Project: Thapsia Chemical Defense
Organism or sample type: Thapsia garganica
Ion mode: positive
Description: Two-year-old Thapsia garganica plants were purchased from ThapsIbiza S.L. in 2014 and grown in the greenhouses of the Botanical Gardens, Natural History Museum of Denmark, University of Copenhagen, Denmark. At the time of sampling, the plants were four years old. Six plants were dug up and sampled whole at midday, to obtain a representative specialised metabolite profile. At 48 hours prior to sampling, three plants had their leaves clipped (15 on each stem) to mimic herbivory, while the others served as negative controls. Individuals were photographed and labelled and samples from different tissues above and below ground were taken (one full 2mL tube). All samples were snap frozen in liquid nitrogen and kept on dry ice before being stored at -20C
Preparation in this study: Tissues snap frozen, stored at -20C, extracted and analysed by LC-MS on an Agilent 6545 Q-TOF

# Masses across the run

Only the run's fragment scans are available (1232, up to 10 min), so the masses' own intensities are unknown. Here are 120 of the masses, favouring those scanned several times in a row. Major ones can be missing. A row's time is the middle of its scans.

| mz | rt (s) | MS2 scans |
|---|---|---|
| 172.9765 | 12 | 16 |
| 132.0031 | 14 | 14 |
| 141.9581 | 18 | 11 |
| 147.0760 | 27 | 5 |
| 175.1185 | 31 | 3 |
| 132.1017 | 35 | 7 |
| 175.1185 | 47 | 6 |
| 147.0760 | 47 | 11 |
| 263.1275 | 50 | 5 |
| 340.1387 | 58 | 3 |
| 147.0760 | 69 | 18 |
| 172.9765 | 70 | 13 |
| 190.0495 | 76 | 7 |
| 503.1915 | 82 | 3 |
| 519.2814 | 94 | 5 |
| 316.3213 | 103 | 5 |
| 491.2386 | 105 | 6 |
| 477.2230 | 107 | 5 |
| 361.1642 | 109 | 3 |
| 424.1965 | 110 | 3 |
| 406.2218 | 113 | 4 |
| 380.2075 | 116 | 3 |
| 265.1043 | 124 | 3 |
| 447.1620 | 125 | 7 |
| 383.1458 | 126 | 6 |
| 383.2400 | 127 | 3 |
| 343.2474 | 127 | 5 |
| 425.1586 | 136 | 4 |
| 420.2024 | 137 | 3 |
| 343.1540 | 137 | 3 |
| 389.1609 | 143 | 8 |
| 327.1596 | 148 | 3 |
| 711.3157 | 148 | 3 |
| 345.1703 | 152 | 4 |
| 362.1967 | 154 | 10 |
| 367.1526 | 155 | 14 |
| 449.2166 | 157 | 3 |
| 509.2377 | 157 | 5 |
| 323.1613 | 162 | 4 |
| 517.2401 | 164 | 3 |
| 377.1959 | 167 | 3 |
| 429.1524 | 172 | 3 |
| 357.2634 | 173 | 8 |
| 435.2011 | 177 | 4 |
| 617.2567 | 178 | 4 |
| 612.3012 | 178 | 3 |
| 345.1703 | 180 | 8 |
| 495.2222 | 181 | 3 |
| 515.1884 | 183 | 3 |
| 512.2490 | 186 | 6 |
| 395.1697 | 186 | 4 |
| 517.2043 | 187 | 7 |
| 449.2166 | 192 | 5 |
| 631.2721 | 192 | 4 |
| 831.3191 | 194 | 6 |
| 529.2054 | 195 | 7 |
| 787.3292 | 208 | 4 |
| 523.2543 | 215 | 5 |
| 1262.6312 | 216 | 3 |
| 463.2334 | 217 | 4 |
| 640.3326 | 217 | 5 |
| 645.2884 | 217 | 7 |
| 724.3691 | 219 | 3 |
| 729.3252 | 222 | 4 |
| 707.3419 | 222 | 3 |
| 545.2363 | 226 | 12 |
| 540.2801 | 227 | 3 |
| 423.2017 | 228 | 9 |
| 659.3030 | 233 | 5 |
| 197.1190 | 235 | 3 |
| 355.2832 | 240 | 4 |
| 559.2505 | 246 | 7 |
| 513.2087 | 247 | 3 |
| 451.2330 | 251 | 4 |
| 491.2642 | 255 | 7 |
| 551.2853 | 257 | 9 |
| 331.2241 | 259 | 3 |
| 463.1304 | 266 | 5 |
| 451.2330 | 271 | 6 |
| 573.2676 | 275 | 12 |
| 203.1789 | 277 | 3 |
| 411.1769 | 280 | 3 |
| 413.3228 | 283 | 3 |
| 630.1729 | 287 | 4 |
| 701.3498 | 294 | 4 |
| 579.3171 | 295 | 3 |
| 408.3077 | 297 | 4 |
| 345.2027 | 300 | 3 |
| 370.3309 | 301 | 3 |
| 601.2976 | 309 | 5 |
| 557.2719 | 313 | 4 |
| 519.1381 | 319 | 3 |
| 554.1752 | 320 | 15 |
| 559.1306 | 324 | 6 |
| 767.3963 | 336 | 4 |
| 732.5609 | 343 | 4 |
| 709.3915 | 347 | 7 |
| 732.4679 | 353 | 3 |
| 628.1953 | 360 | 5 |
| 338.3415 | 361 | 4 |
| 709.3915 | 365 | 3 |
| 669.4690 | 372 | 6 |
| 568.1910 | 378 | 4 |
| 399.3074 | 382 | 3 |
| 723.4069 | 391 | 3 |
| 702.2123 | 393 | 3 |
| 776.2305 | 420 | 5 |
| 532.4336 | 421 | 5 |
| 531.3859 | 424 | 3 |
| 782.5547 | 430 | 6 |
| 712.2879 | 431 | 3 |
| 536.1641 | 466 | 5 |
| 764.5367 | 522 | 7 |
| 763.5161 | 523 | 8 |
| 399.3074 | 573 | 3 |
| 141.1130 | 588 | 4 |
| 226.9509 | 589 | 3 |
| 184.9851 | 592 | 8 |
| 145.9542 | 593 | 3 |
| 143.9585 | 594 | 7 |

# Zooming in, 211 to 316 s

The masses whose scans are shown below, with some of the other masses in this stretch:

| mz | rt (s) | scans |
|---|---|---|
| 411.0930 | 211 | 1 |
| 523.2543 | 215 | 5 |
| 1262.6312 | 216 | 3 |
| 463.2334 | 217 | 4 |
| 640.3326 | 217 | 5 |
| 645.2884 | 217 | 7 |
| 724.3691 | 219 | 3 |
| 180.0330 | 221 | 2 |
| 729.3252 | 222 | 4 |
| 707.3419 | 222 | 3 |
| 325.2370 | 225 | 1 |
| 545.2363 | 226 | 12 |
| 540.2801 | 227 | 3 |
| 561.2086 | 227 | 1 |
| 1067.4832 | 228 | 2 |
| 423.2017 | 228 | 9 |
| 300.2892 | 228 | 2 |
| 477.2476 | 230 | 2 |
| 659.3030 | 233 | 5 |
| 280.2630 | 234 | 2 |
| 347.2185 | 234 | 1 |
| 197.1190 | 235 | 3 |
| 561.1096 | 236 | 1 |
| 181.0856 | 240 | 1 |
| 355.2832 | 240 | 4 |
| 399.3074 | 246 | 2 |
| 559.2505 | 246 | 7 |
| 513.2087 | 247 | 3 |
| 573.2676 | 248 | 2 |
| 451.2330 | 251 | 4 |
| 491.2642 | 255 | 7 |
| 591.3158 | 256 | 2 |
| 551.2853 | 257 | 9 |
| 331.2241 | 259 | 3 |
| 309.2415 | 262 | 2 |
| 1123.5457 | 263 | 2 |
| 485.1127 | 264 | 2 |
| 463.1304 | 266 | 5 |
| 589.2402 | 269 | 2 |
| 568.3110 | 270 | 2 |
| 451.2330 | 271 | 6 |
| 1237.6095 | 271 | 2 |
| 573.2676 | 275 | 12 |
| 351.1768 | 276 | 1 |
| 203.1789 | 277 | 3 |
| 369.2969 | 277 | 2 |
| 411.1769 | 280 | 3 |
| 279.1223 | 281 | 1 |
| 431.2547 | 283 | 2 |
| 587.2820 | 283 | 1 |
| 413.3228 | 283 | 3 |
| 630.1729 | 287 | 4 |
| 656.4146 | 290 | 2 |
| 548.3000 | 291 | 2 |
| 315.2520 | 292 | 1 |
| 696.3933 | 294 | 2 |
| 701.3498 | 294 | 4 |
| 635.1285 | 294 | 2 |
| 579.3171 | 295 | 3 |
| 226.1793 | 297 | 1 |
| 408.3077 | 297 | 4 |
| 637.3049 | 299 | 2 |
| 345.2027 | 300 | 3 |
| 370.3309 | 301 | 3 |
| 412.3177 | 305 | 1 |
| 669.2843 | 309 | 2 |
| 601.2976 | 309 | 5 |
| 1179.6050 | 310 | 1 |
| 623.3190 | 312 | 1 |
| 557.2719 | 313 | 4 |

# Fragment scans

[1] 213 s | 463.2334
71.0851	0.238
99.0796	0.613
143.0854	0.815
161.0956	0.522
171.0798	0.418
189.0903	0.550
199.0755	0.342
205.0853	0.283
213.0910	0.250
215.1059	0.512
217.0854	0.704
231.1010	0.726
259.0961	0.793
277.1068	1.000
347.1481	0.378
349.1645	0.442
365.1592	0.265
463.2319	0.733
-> Tentative composition C25H35O8+. A better scan would help confirm this.
Peak assignments:
  71.0851 = C5H11+
  99.0796 = C6H11O+
  143.0854 = C11H11+
  161.0956 = C11H13O+
  171.0798 = C12H11O+
  189.0903 = C12H13O2+
  199.0755 = C13H11O2+
  205.0853 = C12H13O3+
  213.0910 = C14H13O2+
  215.1059 = C14H15O2+
  217.0854 = C13H13O3+
  231.1010 = C14H15O3+
  259.0961 = C15H15O4+
  277.1068 = C15H17O5+
  347.1481 = C19H23O6+
  349.1645 = C19H25O6+
  365.1592 = C19H25O7+ (loss of C6H10O)
  463.2319 = precursor

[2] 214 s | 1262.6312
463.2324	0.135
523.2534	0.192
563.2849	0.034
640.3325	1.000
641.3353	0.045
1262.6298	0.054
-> Tentative composition C64H96NO24+. This ion alone may not settle the call. Some main peaks are unassigned, so the spectrum may be mixed.

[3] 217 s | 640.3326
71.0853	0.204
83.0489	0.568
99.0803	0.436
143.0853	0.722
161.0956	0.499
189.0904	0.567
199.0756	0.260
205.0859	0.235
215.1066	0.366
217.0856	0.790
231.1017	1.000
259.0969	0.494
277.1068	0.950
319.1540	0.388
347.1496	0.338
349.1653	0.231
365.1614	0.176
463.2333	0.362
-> Likely formula C32H46O12 ([M+NH4]+, ion C32H50NO12+). Class: Carboxylic acids and derivatives.
Chance of each structure for C32H46O12 [M+NH4]+:
  thapsigargicin, CC=C(C)C(=O)OC1C(C)=C2C(C1OC(=O)CCCCC)C(C)(OC(C)=O)CC(OC(=O)CCC)C1(O)C2OC(=O)C1(C)O, p=0.43
  CC=C(C)C(=O)OC1C(C)=C2C(C1OC(=O)CCCC)C(C)(OC(C)=O)CC(OC(=O)C(C)CC)C1(O)C2OC(=O)C1(C)O, p=0.07
  other, p=0.50
Peak assignments:
  71.0853 = C5H11+
  83.0489 = C5H7O+
  99.0803 = C6H11O+
  143.0853 = C11H11+
  161.0956 = C11H13O+
  189.0904 = C12H13O2+
  199.0756 = C13H11O2+
  205.0859 = C12H13O3+
  215.1066 = C14H15O2+
  217.0856 = C13H13O3+
  231.1017 = C14H15O3+
  259.0969 = C15H15O4+
  277.1068 = C15H17O5+
  319.1540 = C18H23O5+
  347.1496 = C19H23O6+
  349.1653 = C19H25O6+
  463.2333 = C25H35O8+

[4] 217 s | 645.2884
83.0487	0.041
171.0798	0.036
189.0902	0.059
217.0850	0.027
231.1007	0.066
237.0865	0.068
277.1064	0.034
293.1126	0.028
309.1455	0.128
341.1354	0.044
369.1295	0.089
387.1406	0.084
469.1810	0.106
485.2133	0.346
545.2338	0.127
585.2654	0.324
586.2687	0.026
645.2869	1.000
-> Appears at about the same time as scan 3, and together they fit one molecule, C32H46O12, as [M+NH4]+ there and [M+Na]+ here. The ion is then C32H46NaO12+.
Chance of each structure for C32H46O12 [M+Na]+:
  thapsigargicin, CC=C(C)C(=O)OC1C(C)=C2C(C1OC(=O)CCCCC)C(C)(OC(C)=O)CC(OC(=O)CCC)C1(O)C2OC(=O)C1(C)O, p=0.43
  CC=C(C)C(=O)OC1C(C)=C2C(C1OC(=O)CCCCCCC)C(C)(OC(C)=O)CC(OC(C)=O)C1(O)C2OC(=O)C1(C)O, p=0.08
  CC=C(C)C(=O)OC1C(C)=C2C(C1OC(=O)CCCC)C(C)(OC(C)=O)CC(OC(=O)C(C)CC)C1(O)C2OC(=O)C1(C)O, p=0.05
  other, p=0.44
Peak assignments:
  83.0487 = C5H7O+
  171.0798 = C12H11O+
  189.0902 = C12H13O2+
  217.0850 = C13H13O3+
  231.1007 = C14H15O3+
  237.0865 = C14H14NaO2+
  277.1064 = C15H17O5+
  293.1126 = C17H18NaO3+
  469.1810 = C24H30NaO8+
  585.2654 = C30H42NaO10+ (loss of C2H4O2)
  645.2869 = precursor

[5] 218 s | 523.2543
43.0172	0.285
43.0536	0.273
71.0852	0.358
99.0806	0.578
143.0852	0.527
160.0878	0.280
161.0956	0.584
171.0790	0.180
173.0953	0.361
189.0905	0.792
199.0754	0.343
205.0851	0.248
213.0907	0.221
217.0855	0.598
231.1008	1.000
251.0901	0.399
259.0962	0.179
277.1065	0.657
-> Tentative composition C27H39O10+.
Peak assignments:
  43.0172 = C2H3O+
  43.0536 = C3H7+
  71.0852 = C5H11+
  99.0806 = C6H11O+
  143.0852 = C11H11+
  160.0878 = C11H12O+•
  161.0956 = C11H13O+
  171.0790 = C12H11O+
  173.0953 = C12H13O+
  189.0905 = C12H13O2+
  199.0754 = C13H11O2+
  205.0851 = C12H13O3+
  213.0907 = C14H13O2+
  217.0855 = C13H13O3+
  231.1008 = C14H15O3+
  251.0901 = C13H15O5+
  259.0962 = C15H15O4+
  277.1065 = C15H17O5+

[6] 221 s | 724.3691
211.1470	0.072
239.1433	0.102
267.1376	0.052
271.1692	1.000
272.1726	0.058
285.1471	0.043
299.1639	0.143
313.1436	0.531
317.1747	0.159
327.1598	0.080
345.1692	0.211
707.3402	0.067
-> Unassigned.

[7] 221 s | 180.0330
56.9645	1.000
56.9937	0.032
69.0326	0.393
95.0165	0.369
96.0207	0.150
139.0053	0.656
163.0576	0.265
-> Tentative composition C5H10NO4S+.
Peak assignments:
  69.0326 = C4H5O+
  95.0165 = C2H7O2S+ (loss of C3H3NO2)
  139.0053 = C3H7O4S+ (loss of C2H3N)

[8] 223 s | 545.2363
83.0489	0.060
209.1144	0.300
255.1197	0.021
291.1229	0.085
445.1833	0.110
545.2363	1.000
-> [M+Na]+ of C27H38O10, probably Neohelmanthicin C, CC=C(C)C(=O)OC(c1cc(OC)c2c(c1)OCO2)C(C)OC(=O)C(C)(O)C(C)OC(=O)CCCCC. Class: Benzodioxoles.
Chance of each structure for C27H38O10 [M+Na]+:
  Neohelmanthicin C, CC=C(C)C(=O)OC(c1cc(OC)c2c(c1)OCO2)C(C)OC(=O)C(C)(O)C(C)OC(=O)CCCCC, p=0.73
  other, p=0.27
Peak assignments:
  83.0489 = C5H7O+ (*C(=O)C(C)=CC)
  209.1144 = C10H18NaO3+
  255.1197 = C11H20NaO5+
  291.1229 = C16H19O5+ (*C(C)C(OC(=O)C(C)=CC)c1cc(OC)c2c(c1)OCO2)
  545.2363 = precursor

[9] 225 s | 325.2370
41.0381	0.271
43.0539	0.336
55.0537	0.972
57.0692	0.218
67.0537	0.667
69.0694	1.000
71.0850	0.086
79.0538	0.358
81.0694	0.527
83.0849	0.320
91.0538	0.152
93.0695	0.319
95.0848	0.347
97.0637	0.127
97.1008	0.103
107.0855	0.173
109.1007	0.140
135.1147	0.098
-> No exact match. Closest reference: Prostaglandin H1, CCCCCC(O)C=CC1C2CC(OO2)C1CCCCCCC(=O)O ([M+H-H2O]+ 337.2373), shifted by -12.0000 (-C). Ion formula C19H33O4+. Treat the relationship as a lead only.
Peak assignments:
  43.0539 = C3H7+
  55.0537 = C4H7+
  57.0692 = C4H9+
  67.0537 = C5H7+
  69.0694 = C5H9+
  71.0850 = C5H11+
  79.0538 = C6H7+
  81.0694 = C6H9+
  83.0849 = C6H11+
  91.0538 = C7H7+
  93.0695 = C7H9+
  95.0848 = C7H11+
  97.0637 = C6H9O+
  97.1008 = C7H13+
  107.0855 = C8H11+
  109.1007 = C8H13+

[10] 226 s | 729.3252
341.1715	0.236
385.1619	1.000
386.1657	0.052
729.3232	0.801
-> Formula candidates: C42H49O11+ 0.17.

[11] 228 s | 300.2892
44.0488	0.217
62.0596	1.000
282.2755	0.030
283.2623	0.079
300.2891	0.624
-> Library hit: Palmitoylethanolamide; C18H37NO2; [M+H]+; CCCCCCCCCCCCCCCC(=O)NCCO. Chain, branch and double-bond positions are not determined. Belongs to Organic acids and derivatives / Carboximidic acids and derivatives.
Peak assignments:
  44.0488 = C2H6N+
  62.0596 = C2H8NO+
  283.2623 = C18H35O2+ (loss of NH3)
  300.2891 = precursor

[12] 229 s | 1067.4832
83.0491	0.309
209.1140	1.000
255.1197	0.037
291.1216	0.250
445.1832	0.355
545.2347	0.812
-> Elutes with scan 8, and the two masses fit one molecule, C27H38O10, as [M+Na]+ there and [2M+Na]+ here. So this ion is probably C54H76NaO20+.
Peak assignments:
  83.0491 = C5H7O+
  209.1140 = C10H18NaO3+

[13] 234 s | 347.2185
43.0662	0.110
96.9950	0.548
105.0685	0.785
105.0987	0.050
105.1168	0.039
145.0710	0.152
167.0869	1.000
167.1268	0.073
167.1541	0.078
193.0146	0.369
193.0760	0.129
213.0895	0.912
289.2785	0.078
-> Tentative composition C19H32NaO4+. This ion alone may not settle the call. Some main peaks are unassigned, so the spectrum may be mixed.

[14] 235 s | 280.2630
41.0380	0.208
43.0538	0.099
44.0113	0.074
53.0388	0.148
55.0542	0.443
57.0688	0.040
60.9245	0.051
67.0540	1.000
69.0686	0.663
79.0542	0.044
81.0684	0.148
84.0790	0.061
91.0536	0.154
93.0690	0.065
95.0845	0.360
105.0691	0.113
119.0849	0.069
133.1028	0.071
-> Ion formula C18H34NO+; adduct and structure open.
Peak assignments:
  41.0380 = C3H5+
  43.0538 = C3H7+
  53.0388 = C4H5+
  55.0542 = C4H7+
  57.0688 = C4H9+
  67.0540 = C5H7+
  69.0686 = C5H9+
  79.0542 = C6H7+
  91.0536 = C7H7+
  93.0690 = C7H9+
  95.0845 = C7H11+
  105.0691 = C8H9+
  119.0849 = C9H11+

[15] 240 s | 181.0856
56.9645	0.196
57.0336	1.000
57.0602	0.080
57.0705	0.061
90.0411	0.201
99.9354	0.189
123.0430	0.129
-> Likely formula C10H12O3 ([M+H]+, ion C10H13O3+).
Chance of each structure for C10H12O3 [M+H]+:
  CCC(=O)c1ccc(O)c(OC)c1, p=0.36
  2-Phenyl-1,3-dioxan-5-ol, OC1COC(c2ccccc2)OC1, p=0.25
  2-Phenyl-1,3-dioxolane-4-methanol, OCC1COC(c2ccccc2)O1, p=0.10
  other, p=0.29
Peak assignments:
  57.0336 = C3H5O+
  57.0705 = C4H9+
  123.0430 = C7H7O2+ (loss of C3H6O)

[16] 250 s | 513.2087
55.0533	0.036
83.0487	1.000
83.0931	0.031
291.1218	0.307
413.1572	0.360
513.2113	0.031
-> Likely formula C26H34O9 ([M+Na]+, ion C26H34NaO9+). Class: Benzodioxoles.
Peak assignments:
  83.0487 = C5H7O+
  291.1218 = C16H19O5+
  513.2113 = precursor

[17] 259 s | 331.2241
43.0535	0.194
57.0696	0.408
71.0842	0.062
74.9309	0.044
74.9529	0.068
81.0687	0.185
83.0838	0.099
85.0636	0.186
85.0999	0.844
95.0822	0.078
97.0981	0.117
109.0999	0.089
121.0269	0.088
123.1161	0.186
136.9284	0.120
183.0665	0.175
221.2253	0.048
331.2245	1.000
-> Tentative composition C19H32NaO3+. This ion alone may not settle the call.
Peak assignments:
  43.0535 = C3H7+
  57.0696 = C4H9+
  71.0842 = C5H11+
  81.0687 = C6H9+
  85.0636 = C5H9O+
  85.0999 = C6H13+
  109.0999 = C8H13+
  121.0269 = C7H5O2+
  123.1161 = C9H15+
  221.2253 = C16H29+
  331.2245 = precursor

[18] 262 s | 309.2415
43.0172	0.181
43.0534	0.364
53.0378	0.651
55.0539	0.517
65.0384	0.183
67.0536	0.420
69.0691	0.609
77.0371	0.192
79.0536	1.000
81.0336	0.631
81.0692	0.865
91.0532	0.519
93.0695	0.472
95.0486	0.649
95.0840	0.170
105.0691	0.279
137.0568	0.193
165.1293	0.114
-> Likely formula C19H32O3 ([M+H]+, ion C19H33O3+).
Peak assignments:
  43.0172 = C2H3O+
  43.0534 = C3H7+
  53.0378 = C4H5+
  55.0539 = C4H7+
  65.0384 = C5H5+
  67.0536 = C5H7+
  69.0691 = C5H9+
  79.0536 = C6H7+
  81.0336 = C5H5O+
  81.0692 = C6H9+
  91.0532 = C7H7+
  93.0695 = C7H9+
  95.0486 = C6H7O+
  105.0691 = C8H9+

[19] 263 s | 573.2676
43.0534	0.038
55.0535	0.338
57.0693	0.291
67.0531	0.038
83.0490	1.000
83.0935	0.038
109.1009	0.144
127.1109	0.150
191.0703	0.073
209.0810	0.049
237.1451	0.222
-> [M+Na]+ of C29H42O10, probably Neohelmanthicin B, CC=C(C)C(=O)OC(c1cc(OC)c2c(c1)OCO2)C(C)OC(=O)C(C)(O)C(C)OC(=O)CCCCCCC.
Chance of each structure for C29H42O10 [M+Na]+:
  Neohelmanthicin B, CC=C(C)C(=O)OC(c1cc(OC)c2c(c1)OCO2)C(C)OC(=O)C(C)(O)C(C)OC(=O)CCCCCCC, p=0.77
  other, p=0.23
Peak assignments:
  55.0535 = C4H7+
  57.0693 = C4H9+
  83.0490 = C5H7O+ (*C(=O)C(C)=CC)
  109.1009 = C8H13+
  127.1109 = C8H15O+ (*C(=O)CCCCCCC)
  191.0703 = C11H11O3+
  209.0810 = C11H13O4+
  237.1451 = C12H22NaO3+

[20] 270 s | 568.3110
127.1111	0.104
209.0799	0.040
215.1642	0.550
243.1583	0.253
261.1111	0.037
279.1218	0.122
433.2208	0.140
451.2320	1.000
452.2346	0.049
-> Elutes with scan 19, and together they fit one molecule, C29H42O10, as [M+Na]+ there and [M+NH4]+ here. That would make the ion C29H46NO10+.
Chance of each structure for C29H42O10 [M+NH4]+:
  Neohelmanthicin B, CC=C(C)C(=O)OC(c1cc(OC)c2c(c1)OCO2)C(C)OC(=O)C(C)(O)C(C)OC(=O)CCCCCCC, p=0.39
  other, p=0.61
Peak assignments:
  127.1111 = C8H15O+
  209.0799 = C11H13O4+
  215.1642 = C12H23O3+
  243.1583 = C13H23O4+
  279.1218 = C15H19O5+
  433.2208 = C24H33O7+
  451.2320 = C24H35O8+

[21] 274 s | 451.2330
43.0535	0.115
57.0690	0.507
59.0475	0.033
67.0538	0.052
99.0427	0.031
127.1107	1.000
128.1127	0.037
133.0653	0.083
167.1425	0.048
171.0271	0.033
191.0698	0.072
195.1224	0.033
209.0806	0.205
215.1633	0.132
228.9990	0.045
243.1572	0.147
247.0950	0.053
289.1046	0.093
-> Formula candidates: C24H35O8+ 0.78; C23H36N2O5P+ 0.09. If right, neutral C24H34O8, [M+H]+. Under C24H35O8+: fragments: 289.1046 C16H17O5+, 247.0950 C14H15O4+, 243.1572 C13H23O4+, 228.9990 C8H5O8+, 215.1633 C12H23O3+, 209.0806 C11H13O4+, 191.0698 C11H11O3+, 167.1425 C11H19O+, 133.0653 C9H9O+, 127.1107 C8H15O+, 67.0538 C5H7+, 57.0690 C4H9+, 43.0535 C3H7+.

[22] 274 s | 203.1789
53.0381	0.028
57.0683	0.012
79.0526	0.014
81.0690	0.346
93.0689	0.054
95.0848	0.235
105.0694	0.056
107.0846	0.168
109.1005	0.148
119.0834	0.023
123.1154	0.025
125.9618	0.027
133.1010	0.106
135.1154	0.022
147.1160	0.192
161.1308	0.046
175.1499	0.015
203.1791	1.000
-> Ion formula C15H23+; adduct and structure open.
Peak assignments:
  53.0381 = C4H5+
  81.0690 = C6H9+
  93.0689 = C7H9+
  95.0848 = C7H11+
  105.0694 = C8H9+ (loss of C7H14)
  107.0846 = C8H11+ (loss of C7H12)
  109.1005 = C8H13+ (loss of C7H10)
  123.1154 = C9H15+ (loss of C6H8)
  133.1010 = C10H13+ (loss of C5H10)
  135.1154 = C10H15+ (loss of C5H8)
  147.1160 = C11H15+ (loss of C4H8)
  161.1308 = C12H17+ (loss of C3H6)
  203.1791 = precursor

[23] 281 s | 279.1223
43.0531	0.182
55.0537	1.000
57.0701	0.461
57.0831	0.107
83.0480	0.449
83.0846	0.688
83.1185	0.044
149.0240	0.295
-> Likely formula C15H18O5 ([M+H]+, ion C15H19O5+).
Peak assignments:
  43.0531 = C3H7+
  55.0537 = C4H7+
  57.0701 = C4H9+
  83.0480 = C5H7O+
  83.0846 = C6H11+
  149.0240 = C8H5O3+

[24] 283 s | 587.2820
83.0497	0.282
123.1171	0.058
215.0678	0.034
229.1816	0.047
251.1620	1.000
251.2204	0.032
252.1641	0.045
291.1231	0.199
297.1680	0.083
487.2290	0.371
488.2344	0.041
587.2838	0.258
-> Likely formula C30H44O10 ([M+Na]+, ion C30H44NaO10+). Class: Benzodioxoles.
Peak assignments:
  83.0497 = C5H7O+
  123.1171 = C9H15+
  291.1231 = C16H19O5+
  587.2838 = precursor

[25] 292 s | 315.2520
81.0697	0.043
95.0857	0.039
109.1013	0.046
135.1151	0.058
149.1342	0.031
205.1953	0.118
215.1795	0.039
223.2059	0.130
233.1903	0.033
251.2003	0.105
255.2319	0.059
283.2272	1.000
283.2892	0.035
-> Likely formula C18H34O4 ([M+H]+, ion C18H35O4+). Class: Fatty Acyls.
Chance of each structure for C18H34O4 [M+H]+:
  Dimethyl hexadecanedioate, COC(=O)CCCCCCCCCCCCCCC(=O)OC, p=0.48
  other, p=0.52
Peak assignments:
  81.0697 = C6H9+
  109.1013 = C8H13+
  205.1953 = C15H25+
  223.2059 = C15H27O+ (loss of C3H8O3)
  251.2003 = C16H27O2+
  255.2319 = C16H31O2+ (loss of C2H4O2)
  283.2272 = C17H31O3+ (loss of CH4O)

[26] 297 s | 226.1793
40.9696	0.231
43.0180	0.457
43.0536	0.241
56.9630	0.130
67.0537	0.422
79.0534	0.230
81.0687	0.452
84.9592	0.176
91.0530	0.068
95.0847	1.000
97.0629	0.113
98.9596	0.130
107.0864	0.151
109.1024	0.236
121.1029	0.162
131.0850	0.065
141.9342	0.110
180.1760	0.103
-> Ion formula C13H24NO2+; adduct and structure open.
Peak assignments:
  43.0180 = C2H3O+
  43.0536 = C3H7+
  67.0537 = C5H7+
  79.0534 = C6H7+
  81.0687 = C6H9+
  91.0530 = C7H7+
  95.0847 = C7H11+
  107.0864 = C8H11+
  131.0850 = C10H11+

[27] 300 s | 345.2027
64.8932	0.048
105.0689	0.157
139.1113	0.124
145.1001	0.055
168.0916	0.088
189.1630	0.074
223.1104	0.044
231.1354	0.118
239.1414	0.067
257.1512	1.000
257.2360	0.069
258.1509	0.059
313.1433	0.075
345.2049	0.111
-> Likely formula C19H30O4 ([M+Na]+, ion C19H30NaO4+). Class: Prenol lipids.
Chance of each structure for C19H30O4 [M+Na]+:
  C=C(CCC=C(C)CO)C1CC=C(CO)C(OC(=O)C(C)C)C1, p=0.16
  C=C(CCC=C(C)CO)C1CC=C(COC(=O)C(C)C)C(O)C1, p=0.10
  CC1=CC(=O)C2(C)CCC(O)(C(C)C)C2C(OC(=O)C(C)C)C1, p=0.09
  other, p=0.65
Peak assignments:
  105.0689 = C8H9+
  139.1113 = C9H15O+
  145.1001 = C11H13+
  189.1630 = C14H21+
  231.1354 = C13H20NaO2+
  345.2049 = precursor

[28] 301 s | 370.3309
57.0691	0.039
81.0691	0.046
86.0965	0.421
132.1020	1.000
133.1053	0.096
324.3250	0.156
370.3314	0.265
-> [M+H]+ of C22H43NO3; a weak lead is Leu-C16:0, CCCCCCCCCCCCCCCC(=O)NC(CC(C)C)C(=O)O or something close to it. Class: Carboxylic acids and derivatives.
Chance of each structure for C22H43NO3 [M+H]+:
  Leu-C16:0, CCCCCCCCCCCCCCCC(=O)NC(CC(C)C)C(=O)O, p=0.40
  N-Palmitoyl isoleucine, CCCCCCCCCCCCCCCC(=O)NC(C(=O)O)C(C)CC, p=0.15
  other, p=0.45
Peak assignments:
  81.0691 = C6H9+
  86.0965 = C5H12N+
  132.1020 = C6H14NO2+
  324.3250 = C21H42NO+ (loss of CH2O2)
  370.3314 = precursor

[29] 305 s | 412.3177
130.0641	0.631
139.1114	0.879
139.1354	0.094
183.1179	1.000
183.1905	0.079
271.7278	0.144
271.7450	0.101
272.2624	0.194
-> Ion formula C25H43NNaO2+; adduct and structure open. This ion alone may not settle the call.
Peak assignments:
  130.0641 = C9H8N+
  139.1114 = C9H15O+

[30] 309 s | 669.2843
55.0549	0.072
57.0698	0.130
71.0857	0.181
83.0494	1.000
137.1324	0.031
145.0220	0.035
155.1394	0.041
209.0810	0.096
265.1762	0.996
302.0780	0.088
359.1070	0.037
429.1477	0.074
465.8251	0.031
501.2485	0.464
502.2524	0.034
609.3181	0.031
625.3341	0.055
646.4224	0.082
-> By mass alone: 71.0857 C5H11+, 57.0698 C4H9+, 55.0549 C4H7+.

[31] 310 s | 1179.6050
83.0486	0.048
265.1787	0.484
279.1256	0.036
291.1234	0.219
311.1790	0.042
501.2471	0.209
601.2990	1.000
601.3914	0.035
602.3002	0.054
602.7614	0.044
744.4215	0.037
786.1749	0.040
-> Tentative composition C62H92NaO20+. Some main peaks are unassigned, so the spectrum may be mixed.

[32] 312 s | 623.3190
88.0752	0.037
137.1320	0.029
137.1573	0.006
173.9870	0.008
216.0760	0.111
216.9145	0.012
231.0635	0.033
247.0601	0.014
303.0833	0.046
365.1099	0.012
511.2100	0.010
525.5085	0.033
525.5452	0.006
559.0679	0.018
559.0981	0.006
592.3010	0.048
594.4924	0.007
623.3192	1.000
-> By mass alone: 137.1320 C10H17+, 88.0752 C4H10NO+.

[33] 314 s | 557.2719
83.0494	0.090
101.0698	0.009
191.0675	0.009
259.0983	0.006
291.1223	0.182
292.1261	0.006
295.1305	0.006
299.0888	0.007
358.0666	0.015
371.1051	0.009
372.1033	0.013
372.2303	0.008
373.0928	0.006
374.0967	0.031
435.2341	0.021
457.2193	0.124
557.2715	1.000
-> Likely formula C29H42O9 ([M+Na]+, ion C29H42NaO9+).
Peak assignments:
  83.0494 = C5H7O+
  191.0675 = C9H12NaO3+
  291.1223 = C16H19O5+
  374.0967 = C17H19NaO8+•
  557.2715 = precursor

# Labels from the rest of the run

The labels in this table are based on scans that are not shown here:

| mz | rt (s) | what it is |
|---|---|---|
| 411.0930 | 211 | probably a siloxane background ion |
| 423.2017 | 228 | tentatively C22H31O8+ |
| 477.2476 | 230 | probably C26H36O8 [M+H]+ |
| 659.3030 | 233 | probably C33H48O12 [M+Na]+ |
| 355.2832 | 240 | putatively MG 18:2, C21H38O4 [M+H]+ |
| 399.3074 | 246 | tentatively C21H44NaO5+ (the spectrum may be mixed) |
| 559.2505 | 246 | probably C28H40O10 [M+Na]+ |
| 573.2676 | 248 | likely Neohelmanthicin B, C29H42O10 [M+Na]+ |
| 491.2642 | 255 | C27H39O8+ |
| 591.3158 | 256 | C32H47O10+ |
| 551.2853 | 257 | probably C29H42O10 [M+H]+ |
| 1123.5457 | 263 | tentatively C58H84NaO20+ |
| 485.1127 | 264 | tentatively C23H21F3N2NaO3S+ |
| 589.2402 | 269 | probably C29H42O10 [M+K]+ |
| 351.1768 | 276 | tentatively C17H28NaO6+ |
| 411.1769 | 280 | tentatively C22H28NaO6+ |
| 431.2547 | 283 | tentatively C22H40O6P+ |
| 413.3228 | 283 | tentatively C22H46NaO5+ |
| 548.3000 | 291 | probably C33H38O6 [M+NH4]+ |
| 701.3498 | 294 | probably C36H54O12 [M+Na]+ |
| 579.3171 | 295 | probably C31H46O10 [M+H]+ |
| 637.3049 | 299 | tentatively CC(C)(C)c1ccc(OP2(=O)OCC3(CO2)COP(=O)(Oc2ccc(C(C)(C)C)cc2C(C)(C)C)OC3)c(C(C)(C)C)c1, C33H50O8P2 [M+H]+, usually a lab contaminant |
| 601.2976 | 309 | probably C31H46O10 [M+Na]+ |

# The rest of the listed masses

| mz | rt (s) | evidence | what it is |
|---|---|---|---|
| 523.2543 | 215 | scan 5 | tentatively C27H39O10+ |
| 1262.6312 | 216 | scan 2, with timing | probably [2M+NH4]+ of the molecule that gives 640.3326 (C32H46O12) |
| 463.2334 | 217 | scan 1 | tentatively C25H35O8+ |
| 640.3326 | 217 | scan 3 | probably C32H46O12 [M+NH4]+ |
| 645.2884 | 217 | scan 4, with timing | probably [M+Na]+ of the molecule that gives 640.3326 (C32H46O12) |
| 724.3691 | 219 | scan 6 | unlabelled |
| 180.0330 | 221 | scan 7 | tentatively C5H10NO4S+ |
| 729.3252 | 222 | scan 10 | unlabelled |
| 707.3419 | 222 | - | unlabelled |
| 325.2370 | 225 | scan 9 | C19H33O4+ |
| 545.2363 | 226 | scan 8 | likely Neohelmanthicin C, C27H38O10 [M+Na]+ |
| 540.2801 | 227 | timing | probably [M+NH4]+ of the molecule that gives 545.2363 (likely Neohelmanthicin C) |
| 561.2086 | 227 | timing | probably [M+K]+ of the molecule that gives 545.2363 (likely Neohelmanthicin C) |
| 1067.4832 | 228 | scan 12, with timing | probably [2M+Na]+ of the molecule that gives 545.2363 (likely Neohelmanthicin C) |
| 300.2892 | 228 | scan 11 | putatively Palmitoylethanolamide or an isomer, C18H37NO2 [M+H]+ |
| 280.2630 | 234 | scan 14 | C18H34NO+ |
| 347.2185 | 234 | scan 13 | tentatively C19H32NaO4+ (the spectrum may be mixed) |
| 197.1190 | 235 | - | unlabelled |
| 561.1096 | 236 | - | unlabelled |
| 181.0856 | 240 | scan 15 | probably C10H12O3 [M+H]+ |
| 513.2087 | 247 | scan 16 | probably C26H34O9 [M+Na]+ |
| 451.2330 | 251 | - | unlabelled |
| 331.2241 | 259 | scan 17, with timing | probably [M+Na]+ of the molecule that gives 309.2415 (C19H32O3) |
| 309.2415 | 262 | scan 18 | probably C19H32O3 [M+H]+ |
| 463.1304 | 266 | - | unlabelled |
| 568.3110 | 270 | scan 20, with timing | probably [M+NH4]+ of the molecule that gives 573.2676 (likely Neohelmanthicin B) |
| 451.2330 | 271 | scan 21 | unlabelled |
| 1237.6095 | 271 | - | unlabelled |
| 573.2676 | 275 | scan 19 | likely Neohelmanthicin B, C29H42O10 [M+Na]+ |
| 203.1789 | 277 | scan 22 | C15H23+ |
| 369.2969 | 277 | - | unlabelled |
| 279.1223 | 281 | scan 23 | probably C15H18O5 [M+H]+ |
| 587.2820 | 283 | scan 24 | probably C30H44O10 [M+Na]+ |
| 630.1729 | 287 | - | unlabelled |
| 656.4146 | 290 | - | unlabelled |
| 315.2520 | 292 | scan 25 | probably C18H34O4 [M+H]+ |
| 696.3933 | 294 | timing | probably [M+NH4]+ of the molecule that gives 701.3498 (C36H54O12) |
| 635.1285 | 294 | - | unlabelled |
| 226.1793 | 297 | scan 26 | C13H24NO2+ |
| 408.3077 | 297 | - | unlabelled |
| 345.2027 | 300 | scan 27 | probably C19H30O4 [M+Na]+ |
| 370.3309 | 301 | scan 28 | tentatively Leu-C16:0 or an isomer, C22H43NO3 [M+H]+ |
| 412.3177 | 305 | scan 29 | probably C25H43NNaO2+ |
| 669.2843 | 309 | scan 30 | unlabelled |
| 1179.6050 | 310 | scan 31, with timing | probably [2M+Na]+ of the molecule that gives 601.2976 (C31H46O10) |
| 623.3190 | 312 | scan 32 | unlabelled |
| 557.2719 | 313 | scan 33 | probably C29H42O9 [M+Na]+ |

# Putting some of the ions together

- At 217 s, 3 masses probably come from one molecule, C32H46O12: 640.3326 [M+NH4]+, 645.2884 [M+Na]+ and 1262.6312 [2M+NH4]+.
- At 226 s, 4 masses probably come from one molecule, likely Neohelmanthicin C (C27H38O10): 545.2363 [M+Na]+, 540.2801 [M+NH4]+, 561.2086 [M+K]+ and 1067.4832 [2M+Na]+.
- At 262 s, 2 masses probably come from one molecule, C19H32O3: 309.2415 [M+H]+ and 331.2241 [M+Na]+.
- At 275 s, 2 masses probably come from one molecule, likely Neohelmanthicin B (C29H42O10): 573.2676 [M+Na]+ and 568.3110 [M+NH4]+.
- At 294 s, 2 masses probably come from one molecule, C36H54O12: 701.3498 [M+Na]+ and 696.3933 [M+NH4]+.
- At 309 s, 2 masses probably come from one molecule, C31H46O10: 601.2976 [M+Na]+ and 1179.6050 [2M+Na]+.